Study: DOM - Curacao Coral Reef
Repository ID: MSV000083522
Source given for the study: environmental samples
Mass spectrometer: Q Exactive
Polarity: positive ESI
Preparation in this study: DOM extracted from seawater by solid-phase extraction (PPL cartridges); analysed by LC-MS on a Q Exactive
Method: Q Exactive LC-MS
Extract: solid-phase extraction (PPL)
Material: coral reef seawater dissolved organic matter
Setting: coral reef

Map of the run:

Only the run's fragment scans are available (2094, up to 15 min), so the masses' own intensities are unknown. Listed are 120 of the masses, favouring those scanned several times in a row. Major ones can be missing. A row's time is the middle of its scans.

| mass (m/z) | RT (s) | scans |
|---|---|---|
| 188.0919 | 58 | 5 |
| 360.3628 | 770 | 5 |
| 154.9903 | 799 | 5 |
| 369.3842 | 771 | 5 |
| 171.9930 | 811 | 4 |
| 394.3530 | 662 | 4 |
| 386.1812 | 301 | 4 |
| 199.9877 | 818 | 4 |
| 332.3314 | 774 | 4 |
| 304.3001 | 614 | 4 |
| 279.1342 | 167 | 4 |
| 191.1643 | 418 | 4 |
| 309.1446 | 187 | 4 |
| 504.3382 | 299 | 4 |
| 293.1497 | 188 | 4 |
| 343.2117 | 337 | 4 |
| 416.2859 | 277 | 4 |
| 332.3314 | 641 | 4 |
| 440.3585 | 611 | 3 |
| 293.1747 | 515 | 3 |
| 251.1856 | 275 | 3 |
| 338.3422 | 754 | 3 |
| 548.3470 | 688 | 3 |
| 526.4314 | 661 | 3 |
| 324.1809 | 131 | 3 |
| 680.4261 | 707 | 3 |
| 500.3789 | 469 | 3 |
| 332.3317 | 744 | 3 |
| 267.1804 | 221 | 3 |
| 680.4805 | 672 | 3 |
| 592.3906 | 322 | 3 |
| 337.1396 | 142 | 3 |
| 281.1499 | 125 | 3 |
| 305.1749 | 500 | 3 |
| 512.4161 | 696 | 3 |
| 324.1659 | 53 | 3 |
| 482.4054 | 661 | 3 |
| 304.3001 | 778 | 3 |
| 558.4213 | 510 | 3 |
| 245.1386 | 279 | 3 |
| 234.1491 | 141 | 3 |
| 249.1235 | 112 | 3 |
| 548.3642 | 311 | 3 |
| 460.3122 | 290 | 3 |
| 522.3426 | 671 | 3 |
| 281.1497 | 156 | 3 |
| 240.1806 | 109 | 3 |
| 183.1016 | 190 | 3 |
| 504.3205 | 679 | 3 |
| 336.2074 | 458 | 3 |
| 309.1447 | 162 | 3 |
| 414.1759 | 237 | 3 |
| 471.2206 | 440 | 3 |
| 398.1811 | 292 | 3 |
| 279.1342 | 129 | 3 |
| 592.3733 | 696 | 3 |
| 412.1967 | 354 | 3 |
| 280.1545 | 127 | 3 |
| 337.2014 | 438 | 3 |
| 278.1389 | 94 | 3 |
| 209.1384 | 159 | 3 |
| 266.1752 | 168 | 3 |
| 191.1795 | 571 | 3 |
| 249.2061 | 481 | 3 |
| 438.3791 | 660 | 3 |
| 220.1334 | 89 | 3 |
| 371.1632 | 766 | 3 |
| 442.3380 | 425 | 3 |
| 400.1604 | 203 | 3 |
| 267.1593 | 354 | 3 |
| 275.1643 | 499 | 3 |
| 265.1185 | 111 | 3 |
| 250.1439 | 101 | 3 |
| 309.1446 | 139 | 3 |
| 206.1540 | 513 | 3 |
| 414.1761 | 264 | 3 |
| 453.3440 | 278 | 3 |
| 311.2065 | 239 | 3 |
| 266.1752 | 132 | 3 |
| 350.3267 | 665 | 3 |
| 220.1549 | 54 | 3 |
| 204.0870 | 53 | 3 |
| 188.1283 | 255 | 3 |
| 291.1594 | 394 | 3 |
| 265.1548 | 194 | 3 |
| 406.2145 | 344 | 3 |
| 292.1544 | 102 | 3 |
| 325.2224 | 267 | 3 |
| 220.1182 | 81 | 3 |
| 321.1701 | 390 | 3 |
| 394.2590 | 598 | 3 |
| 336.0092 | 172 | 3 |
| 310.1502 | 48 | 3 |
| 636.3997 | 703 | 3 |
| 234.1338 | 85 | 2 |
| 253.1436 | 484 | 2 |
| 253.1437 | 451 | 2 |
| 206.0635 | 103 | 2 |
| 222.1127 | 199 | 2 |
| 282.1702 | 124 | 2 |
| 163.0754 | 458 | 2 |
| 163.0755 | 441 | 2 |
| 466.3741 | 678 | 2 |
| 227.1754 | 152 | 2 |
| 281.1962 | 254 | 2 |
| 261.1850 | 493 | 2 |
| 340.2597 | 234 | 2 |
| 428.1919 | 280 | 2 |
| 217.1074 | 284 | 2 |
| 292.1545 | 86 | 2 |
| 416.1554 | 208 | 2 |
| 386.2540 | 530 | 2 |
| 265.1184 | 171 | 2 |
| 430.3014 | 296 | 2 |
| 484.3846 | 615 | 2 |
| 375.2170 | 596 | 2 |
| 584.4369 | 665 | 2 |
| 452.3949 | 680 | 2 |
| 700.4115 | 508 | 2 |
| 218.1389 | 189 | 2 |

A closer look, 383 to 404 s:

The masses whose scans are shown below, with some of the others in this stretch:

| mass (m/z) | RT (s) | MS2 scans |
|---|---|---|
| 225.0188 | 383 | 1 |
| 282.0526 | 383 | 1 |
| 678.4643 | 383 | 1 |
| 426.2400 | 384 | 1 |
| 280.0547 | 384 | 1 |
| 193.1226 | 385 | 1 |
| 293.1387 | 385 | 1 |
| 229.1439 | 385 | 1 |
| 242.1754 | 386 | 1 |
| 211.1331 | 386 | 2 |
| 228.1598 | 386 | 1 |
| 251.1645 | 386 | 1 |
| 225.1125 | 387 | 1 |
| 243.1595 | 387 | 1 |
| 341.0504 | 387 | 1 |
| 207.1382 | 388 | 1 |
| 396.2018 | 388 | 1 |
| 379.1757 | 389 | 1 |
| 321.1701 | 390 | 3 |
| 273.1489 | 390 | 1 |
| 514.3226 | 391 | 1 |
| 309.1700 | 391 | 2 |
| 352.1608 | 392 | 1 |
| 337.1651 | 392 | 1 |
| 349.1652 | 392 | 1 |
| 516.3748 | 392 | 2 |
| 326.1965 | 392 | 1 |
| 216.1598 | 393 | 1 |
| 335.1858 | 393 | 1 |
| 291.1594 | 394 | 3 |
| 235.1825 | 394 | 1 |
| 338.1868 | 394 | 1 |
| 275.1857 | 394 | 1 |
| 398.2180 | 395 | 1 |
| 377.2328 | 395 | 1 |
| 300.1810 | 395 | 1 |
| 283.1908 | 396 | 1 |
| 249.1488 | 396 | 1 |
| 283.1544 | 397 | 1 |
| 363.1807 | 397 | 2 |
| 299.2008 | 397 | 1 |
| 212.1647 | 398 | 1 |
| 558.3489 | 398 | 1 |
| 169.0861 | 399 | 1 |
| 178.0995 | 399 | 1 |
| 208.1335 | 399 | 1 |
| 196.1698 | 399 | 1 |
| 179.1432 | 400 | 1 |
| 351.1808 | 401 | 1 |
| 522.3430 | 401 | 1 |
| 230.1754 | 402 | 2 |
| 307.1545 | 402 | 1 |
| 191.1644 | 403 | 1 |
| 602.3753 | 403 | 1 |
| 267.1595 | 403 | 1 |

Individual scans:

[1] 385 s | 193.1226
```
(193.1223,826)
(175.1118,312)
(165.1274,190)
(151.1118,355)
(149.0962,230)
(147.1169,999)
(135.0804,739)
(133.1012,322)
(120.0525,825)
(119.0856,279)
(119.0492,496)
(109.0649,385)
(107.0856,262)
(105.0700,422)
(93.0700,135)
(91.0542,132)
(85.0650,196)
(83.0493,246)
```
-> Ion formula C12H17O2+; adduct and structure open.

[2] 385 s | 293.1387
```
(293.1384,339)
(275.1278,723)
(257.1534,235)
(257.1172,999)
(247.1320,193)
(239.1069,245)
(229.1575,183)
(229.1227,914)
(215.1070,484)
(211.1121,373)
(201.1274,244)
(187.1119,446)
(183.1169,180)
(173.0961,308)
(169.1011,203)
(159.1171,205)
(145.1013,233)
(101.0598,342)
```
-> Ion formula C16H21O5+; adduct and structure open.

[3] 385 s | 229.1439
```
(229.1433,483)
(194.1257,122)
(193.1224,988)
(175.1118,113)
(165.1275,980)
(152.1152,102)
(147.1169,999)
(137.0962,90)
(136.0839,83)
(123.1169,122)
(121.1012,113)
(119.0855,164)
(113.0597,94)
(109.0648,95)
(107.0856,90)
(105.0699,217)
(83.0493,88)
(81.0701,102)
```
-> Neutral losses: 2 H2O to 193.1224, 3 H2O to 175.1118, CH2O2 + H2O to 165.1275. Likely the lipid FA 12:2;O2 (C12H20O4, [M+H]+).

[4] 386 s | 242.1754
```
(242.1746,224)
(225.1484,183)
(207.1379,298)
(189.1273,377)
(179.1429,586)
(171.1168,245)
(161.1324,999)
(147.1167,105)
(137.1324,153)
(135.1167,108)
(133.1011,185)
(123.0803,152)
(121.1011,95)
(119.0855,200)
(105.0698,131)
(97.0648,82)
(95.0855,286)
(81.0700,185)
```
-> Ion formula C13H24NO3+; adduct and structure open.

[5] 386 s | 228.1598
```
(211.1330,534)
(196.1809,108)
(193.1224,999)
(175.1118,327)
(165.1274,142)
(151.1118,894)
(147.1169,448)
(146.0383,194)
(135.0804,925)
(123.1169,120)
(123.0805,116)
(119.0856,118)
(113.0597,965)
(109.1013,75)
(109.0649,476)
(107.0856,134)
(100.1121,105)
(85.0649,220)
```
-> Ion formula C12H22NO3+; adduct and structure open.

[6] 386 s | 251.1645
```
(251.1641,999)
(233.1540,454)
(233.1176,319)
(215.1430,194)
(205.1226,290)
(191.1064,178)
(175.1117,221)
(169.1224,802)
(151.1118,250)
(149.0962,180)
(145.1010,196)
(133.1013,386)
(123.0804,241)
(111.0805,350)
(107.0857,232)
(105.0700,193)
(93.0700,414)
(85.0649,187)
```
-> Ion C15H23O3+, likely [M+H]+ of C15H22O3; structure open.

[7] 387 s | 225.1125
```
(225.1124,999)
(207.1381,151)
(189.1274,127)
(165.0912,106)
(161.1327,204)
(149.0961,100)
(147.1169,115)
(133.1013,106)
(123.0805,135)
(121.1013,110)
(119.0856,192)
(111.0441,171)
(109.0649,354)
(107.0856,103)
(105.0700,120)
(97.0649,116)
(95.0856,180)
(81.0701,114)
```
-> Ion formula C12H17O4+; adduct and structure open.

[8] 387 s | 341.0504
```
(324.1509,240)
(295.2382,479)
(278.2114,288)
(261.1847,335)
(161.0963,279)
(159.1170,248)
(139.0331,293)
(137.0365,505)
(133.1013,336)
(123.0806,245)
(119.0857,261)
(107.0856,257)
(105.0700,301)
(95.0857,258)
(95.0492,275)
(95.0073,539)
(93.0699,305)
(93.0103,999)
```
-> Fragments with one fitting formula: 133.1013 C10H13+, 119.0857 C9H11+, 105.0700 C8H9+, 95.0492 C6H7O+, 93.0699 C7H9+. Formula: undetermined. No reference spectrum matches.

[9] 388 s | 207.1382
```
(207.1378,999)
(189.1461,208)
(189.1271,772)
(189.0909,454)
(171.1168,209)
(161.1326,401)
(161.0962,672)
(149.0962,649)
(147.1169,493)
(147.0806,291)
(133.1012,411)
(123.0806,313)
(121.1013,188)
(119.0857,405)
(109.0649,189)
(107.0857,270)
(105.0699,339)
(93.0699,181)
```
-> Ion formula C13H19O2+; adduct and structure open.

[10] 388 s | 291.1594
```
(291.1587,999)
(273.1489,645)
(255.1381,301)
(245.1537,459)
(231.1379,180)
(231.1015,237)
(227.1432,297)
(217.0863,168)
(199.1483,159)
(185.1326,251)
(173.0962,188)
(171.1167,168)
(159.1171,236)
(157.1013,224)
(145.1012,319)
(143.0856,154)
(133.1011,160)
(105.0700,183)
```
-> Level 3: related to the [M+H]+ ion of parthenolide, C=C1C(=O)OC2C1CCC(C)=CCCC1(C)OC21, with +C2H2O (+42.0106 Da). That gives C17H22O4 ([M+H]+). Treat the relationship as a lead only.

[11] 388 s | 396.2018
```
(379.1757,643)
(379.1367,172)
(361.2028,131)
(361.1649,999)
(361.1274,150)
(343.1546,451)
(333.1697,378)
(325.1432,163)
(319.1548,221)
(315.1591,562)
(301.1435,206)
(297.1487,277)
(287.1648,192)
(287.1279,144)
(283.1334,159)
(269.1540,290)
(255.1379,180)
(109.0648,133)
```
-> Ion C20H30NO7+, likely [M+NH4]+ of C20H26O7; structure open.

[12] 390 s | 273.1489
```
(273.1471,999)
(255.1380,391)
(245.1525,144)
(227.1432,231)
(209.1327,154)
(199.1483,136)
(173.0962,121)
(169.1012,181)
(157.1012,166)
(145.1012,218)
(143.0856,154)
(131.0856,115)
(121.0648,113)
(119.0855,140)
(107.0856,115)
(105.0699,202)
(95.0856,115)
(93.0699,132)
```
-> Elutes with scan 10, and the two masses fit one molecule, C17H22O4, as [M+H]+ there and [M+H-H2O]+ here. The ion is then C17H21O3+.

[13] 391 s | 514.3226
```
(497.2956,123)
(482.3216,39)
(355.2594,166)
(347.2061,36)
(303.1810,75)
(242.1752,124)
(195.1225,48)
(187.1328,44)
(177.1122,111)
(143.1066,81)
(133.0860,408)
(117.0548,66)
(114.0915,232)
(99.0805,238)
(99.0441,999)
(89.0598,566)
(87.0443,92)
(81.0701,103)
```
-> Ion formula C23H48NO11+; adduct and structure open.

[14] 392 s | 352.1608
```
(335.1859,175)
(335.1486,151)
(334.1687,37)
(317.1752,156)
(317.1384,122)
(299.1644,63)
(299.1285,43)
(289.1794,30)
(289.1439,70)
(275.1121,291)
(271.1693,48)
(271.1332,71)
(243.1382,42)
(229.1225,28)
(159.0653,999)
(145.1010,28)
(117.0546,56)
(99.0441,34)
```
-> Ion C14H26NO9+, likely [M+NH4]+ of C14H22O9; structure open.
Possible structures for C14H22O9 [M+NH4]+ (probability):
[2-acetyloxy-3-(2,3-diacetyloxypropoxy)propyl] acetate, CC(=O)OCC(COCC(COC(C)=O)OC(C)=O)OC(C)=O: 0.17
CC(=O)OCC(COC(C)=O)OC(COC(C)=O)COC(C)=O: 0.09
CC(=O)OCC(COC(C)=O)OCC(COC(C)=O)OC(C)=O: 0.03
other: 0.71

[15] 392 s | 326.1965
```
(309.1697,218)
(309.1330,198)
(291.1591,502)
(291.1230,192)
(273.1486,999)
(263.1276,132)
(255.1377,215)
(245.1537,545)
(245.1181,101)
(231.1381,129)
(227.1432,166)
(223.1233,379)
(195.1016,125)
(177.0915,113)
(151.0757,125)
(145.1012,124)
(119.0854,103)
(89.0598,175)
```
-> Ion formula C17H28NO5+; adduct and structure open.

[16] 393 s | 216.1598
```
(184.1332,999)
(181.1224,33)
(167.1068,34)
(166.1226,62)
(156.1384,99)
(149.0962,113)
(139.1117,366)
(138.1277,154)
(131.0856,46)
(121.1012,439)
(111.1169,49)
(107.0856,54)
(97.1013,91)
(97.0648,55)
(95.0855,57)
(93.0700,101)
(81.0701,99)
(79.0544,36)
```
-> Ion C11H22NO3+, likely [M+H]+ of C11H21NO3; structure open. Likely class: Fatty Acyls.

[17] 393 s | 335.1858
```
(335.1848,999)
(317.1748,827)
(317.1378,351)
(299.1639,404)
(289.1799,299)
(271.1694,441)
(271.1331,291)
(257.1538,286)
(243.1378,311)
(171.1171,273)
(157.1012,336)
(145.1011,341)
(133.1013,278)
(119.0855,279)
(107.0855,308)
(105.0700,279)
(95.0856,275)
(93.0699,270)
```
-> Ion formula C19H27O5+; adduct and structure open.

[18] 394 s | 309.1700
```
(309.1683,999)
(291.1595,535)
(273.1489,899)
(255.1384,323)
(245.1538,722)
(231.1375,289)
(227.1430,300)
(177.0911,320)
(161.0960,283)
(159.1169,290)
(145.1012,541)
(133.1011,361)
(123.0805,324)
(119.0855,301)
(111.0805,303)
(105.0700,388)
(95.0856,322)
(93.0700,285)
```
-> Ion formula C17H25O5+; adduct and structure open.

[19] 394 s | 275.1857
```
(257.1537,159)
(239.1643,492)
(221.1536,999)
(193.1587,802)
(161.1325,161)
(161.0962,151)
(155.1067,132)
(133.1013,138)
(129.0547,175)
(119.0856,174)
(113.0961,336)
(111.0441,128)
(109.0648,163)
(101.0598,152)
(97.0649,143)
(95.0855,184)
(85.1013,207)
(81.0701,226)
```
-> Neutral losses: 2 H2O to 239.1643, 3 H2O to 221.1536. Ion C14H27O5+, likely [M+H]+ of C14H26O5; structure open.

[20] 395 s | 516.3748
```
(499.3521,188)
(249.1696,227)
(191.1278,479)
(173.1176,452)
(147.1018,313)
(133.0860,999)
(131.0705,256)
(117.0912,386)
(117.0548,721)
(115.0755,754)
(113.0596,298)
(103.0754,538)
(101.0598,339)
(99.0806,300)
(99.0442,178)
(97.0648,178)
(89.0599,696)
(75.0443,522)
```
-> Ion C24H54NO10+, likely [M+NH4]+ of C24H50O10; structure open.

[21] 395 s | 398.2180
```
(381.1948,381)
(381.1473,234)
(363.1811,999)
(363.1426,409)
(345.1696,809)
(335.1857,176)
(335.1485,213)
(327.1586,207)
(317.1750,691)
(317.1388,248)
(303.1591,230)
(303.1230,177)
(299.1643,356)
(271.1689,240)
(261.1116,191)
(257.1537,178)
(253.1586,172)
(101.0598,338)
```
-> Ion C20H32NO7+, likely [M+NH4]+ of C20H28O7; structure open.

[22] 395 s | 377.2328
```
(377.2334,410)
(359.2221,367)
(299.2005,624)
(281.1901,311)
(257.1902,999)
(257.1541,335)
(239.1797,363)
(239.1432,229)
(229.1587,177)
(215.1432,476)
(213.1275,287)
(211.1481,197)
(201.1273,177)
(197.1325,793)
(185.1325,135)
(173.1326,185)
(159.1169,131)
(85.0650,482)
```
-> Ion formula C22H33O5+; adduct and structure open.

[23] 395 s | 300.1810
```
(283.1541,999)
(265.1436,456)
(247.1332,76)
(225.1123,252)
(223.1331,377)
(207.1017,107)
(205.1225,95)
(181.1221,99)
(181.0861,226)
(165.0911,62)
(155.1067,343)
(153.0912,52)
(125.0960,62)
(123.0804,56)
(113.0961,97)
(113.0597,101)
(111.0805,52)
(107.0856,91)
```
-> Ion C15H26NO5+, likely [M+NH4]+ of C15H22O5; structure open.

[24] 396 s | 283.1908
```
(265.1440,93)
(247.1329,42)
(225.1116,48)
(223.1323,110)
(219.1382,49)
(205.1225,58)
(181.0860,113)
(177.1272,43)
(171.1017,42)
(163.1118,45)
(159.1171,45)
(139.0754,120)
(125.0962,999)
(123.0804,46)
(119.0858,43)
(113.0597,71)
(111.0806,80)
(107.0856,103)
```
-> Ion C16H27O4+, likely [M+H]+ of C16H26O4; structure open.

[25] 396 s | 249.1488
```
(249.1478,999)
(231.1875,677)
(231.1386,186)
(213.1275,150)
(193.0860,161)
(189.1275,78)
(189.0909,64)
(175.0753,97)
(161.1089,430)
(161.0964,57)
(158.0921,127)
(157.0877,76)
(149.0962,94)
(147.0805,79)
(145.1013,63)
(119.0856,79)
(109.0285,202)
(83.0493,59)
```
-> Neutral losses: H2O to 231.1386, 2 H2O to 213.1275, C4H8 to 193.0860, C2H4O2 to 189.1275. Ion C15H21O3+, likely [M+H]+ of C15H20O3; structure open.

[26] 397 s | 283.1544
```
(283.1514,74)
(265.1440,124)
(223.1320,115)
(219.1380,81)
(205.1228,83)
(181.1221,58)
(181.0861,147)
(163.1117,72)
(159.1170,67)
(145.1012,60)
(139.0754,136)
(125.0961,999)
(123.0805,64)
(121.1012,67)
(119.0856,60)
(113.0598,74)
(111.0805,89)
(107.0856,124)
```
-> Elutes with scan 23, and the two masses fit one molecule, C15H22O5, as [M+NH4]+ there and [M+H]+ here. The ion is then C15H23O5+.

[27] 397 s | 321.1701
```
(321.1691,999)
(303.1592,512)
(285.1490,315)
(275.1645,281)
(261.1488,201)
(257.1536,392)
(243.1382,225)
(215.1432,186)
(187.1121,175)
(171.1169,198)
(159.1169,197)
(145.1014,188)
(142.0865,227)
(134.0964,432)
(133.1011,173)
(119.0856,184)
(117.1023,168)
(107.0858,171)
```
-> Ion formula C18H25O5+; adduct and structure open.

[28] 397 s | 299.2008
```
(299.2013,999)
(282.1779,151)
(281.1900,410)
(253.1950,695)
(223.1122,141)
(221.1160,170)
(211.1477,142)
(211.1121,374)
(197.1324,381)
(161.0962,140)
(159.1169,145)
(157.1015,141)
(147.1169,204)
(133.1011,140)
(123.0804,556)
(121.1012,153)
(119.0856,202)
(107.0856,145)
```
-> Ion formula C20H27O2+; adduct and structure open.

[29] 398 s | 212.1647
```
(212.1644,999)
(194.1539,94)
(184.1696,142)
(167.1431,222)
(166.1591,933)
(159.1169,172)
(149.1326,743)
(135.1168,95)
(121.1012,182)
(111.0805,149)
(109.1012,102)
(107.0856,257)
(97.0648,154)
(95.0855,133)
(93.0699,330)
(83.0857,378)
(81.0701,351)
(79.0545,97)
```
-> Ion formula C12H22NO2+; adduct and structure open.

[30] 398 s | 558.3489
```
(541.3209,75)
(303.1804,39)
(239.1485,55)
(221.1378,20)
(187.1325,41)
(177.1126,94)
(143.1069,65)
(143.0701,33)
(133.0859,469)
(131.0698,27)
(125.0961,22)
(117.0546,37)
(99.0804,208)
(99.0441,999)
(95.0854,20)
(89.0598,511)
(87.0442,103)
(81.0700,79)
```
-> Ion C25H52NO12+, likely [M+NH4]+ of C25H48O12; structure open.

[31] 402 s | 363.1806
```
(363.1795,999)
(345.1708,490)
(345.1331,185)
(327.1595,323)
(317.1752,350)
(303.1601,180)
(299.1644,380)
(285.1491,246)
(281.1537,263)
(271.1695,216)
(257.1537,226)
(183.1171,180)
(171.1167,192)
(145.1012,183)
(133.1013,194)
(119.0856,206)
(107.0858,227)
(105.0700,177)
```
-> Comes out with scan 21, and the two masses fit one molecule, C20H28O7, as [M+NH4]+ there and [M+H-H2O]+ here. The ion is then C20H27O6+.

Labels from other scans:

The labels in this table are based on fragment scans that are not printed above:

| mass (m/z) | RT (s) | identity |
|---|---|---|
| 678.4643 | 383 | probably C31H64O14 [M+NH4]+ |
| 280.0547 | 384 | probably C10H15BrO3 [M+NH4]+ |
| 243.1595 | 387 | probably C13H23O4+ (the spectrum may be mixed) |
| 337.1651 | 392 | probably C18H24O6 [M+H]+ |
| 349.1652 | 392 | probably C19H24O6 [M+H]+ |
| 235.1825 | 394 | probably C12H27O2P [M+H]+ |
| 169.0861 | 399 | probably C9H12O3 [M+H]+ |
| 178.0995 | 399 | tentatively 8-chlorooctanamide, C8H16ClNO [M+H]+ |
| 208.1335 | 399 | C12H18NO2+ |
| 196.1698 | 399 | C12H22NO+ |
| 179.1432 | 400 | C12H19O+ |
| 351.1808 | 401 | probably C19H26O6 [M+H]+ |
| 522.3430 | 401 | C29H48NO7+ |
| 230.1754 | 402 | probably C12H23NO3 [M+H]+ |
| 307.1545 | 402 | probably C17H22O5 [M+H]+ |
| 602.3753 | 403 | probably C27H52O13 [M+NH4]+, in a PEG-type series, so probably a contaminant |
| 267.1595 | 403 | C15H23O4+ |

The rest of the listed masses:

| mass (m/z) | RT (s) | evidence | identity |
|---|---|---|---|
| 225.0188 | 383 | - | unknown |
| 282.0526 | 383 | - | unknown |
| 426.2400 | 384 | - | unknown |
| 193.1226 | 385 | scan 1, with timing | probably [M+H-2H2O]+ of the molecule that gives 229.1439 (likely FA 12:2;O2) |
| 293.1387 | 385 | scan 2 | C16H21O5+ |
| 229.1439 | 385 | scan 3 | likely FA 12:2;O2, C12H20O4 [M+H]+ |
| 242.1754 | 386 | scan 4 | C13H24NO3+ |
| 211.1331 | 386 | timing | probably [M+H-H2O]+ of the molecule that gives 229.1439 (likely FA 12:2;O2) |
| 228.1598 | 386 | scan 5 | C12H22NO3+ |
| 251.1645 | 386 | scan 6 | probably C15H22O3 [M+H]+ |
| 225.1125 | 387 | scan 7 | C12H17O4+ |
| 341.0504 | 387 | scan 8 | unknown |
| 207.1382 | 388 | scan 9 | C13H19O2+ |
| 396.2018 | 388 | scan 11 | probably C20H26O7 [M+NH4]+ |
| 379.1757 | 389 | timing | probably [M+H]+ of the molecule that gives 396.2018 (C20H26O7) |
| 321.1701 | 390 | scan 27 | C18H25O5+ |
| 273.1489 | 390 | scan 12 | C17H21O3+ |
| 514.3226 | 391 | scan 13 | C23H48NO11+, in a PEG-type series, so probably a contaminant |
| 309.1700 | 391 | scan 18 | C17H25O5+ |
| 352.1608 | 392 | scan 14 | probably C14H22O9 [M+NH4]+ |
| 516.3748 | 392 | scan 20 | probably C24H50O10 [M+NH4]+ |
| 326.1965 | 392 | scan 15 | C17H28NO5+ |
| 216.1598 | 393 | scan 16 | probably C11H21NO3 [M+H]+ |
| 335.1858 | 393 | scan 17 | C19H27O5+ |
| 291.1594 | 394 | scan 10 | probably C17H22O4 [M+H]+ |
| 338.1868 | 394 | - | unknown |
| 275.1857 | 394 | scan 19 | probably C14H26O5 [M+H]+ |
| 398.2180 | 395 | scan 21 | probably C20H28O7 [M+NH4]+ |
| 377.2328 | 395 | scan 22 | C22H33O5+ |
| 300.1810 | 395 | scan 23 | probably C15H22O5 [M+NH4]+ |
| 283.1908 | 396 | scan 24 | probably C16H26O4 [M+H]+ |
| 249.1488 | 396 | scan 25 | probably C15H20O3 [M+H]+ |
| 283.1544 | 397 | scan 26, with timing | probably [M+H]+ of the molecule that gives 300.1810 (C15H22O5) |
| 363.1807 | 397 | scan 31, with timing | probably [M+H-H2O]+ of the molecule that gives 398.2180 (C20H28O7) |
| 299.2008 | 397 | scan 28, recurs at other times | C20H27O2+ (perhaps background, or a peak's tail) |
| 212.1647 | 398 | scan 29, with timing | probably [M+H-H2O]+ of the molecule that gives 230.1754 (C12H23NO3) |
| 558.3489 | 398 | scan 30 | probably C25H48O12 [M+NH4]+, in a PEG-type series, so probably a contaminant |
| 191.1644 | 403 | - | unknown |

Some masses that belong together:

- At 385 s, 3 masses probably come from one molecule, likely FA 12:2;O2 (C12H20O4): 229.1439 [M+H]+, 211.1331 [M+H-H2O]+ and 193.1226 [M+H-2H2O]+.
- At 388 s, 2 masses probably come from one molecule, C20H26O7: 396.2018 [M+NH4]+ and 379.1757 [M+H]+.
- At 395 s, 2 masses probably come from one molecule, C20H28O7: 398.2180 [M+NH4]+ and 363.1807 [M+H-H2O]+.
- At 395 s, 2 masses probably come from one molecule, C15H22O5: 300.1810 [M+NH4]+ and 283.1544 [M+H]+.
- At 402 s, 2 masses probably come from one molecule, C12H23NO3: 230.1754 [M+H]+ and 212.1647 [M+H-H2O]+.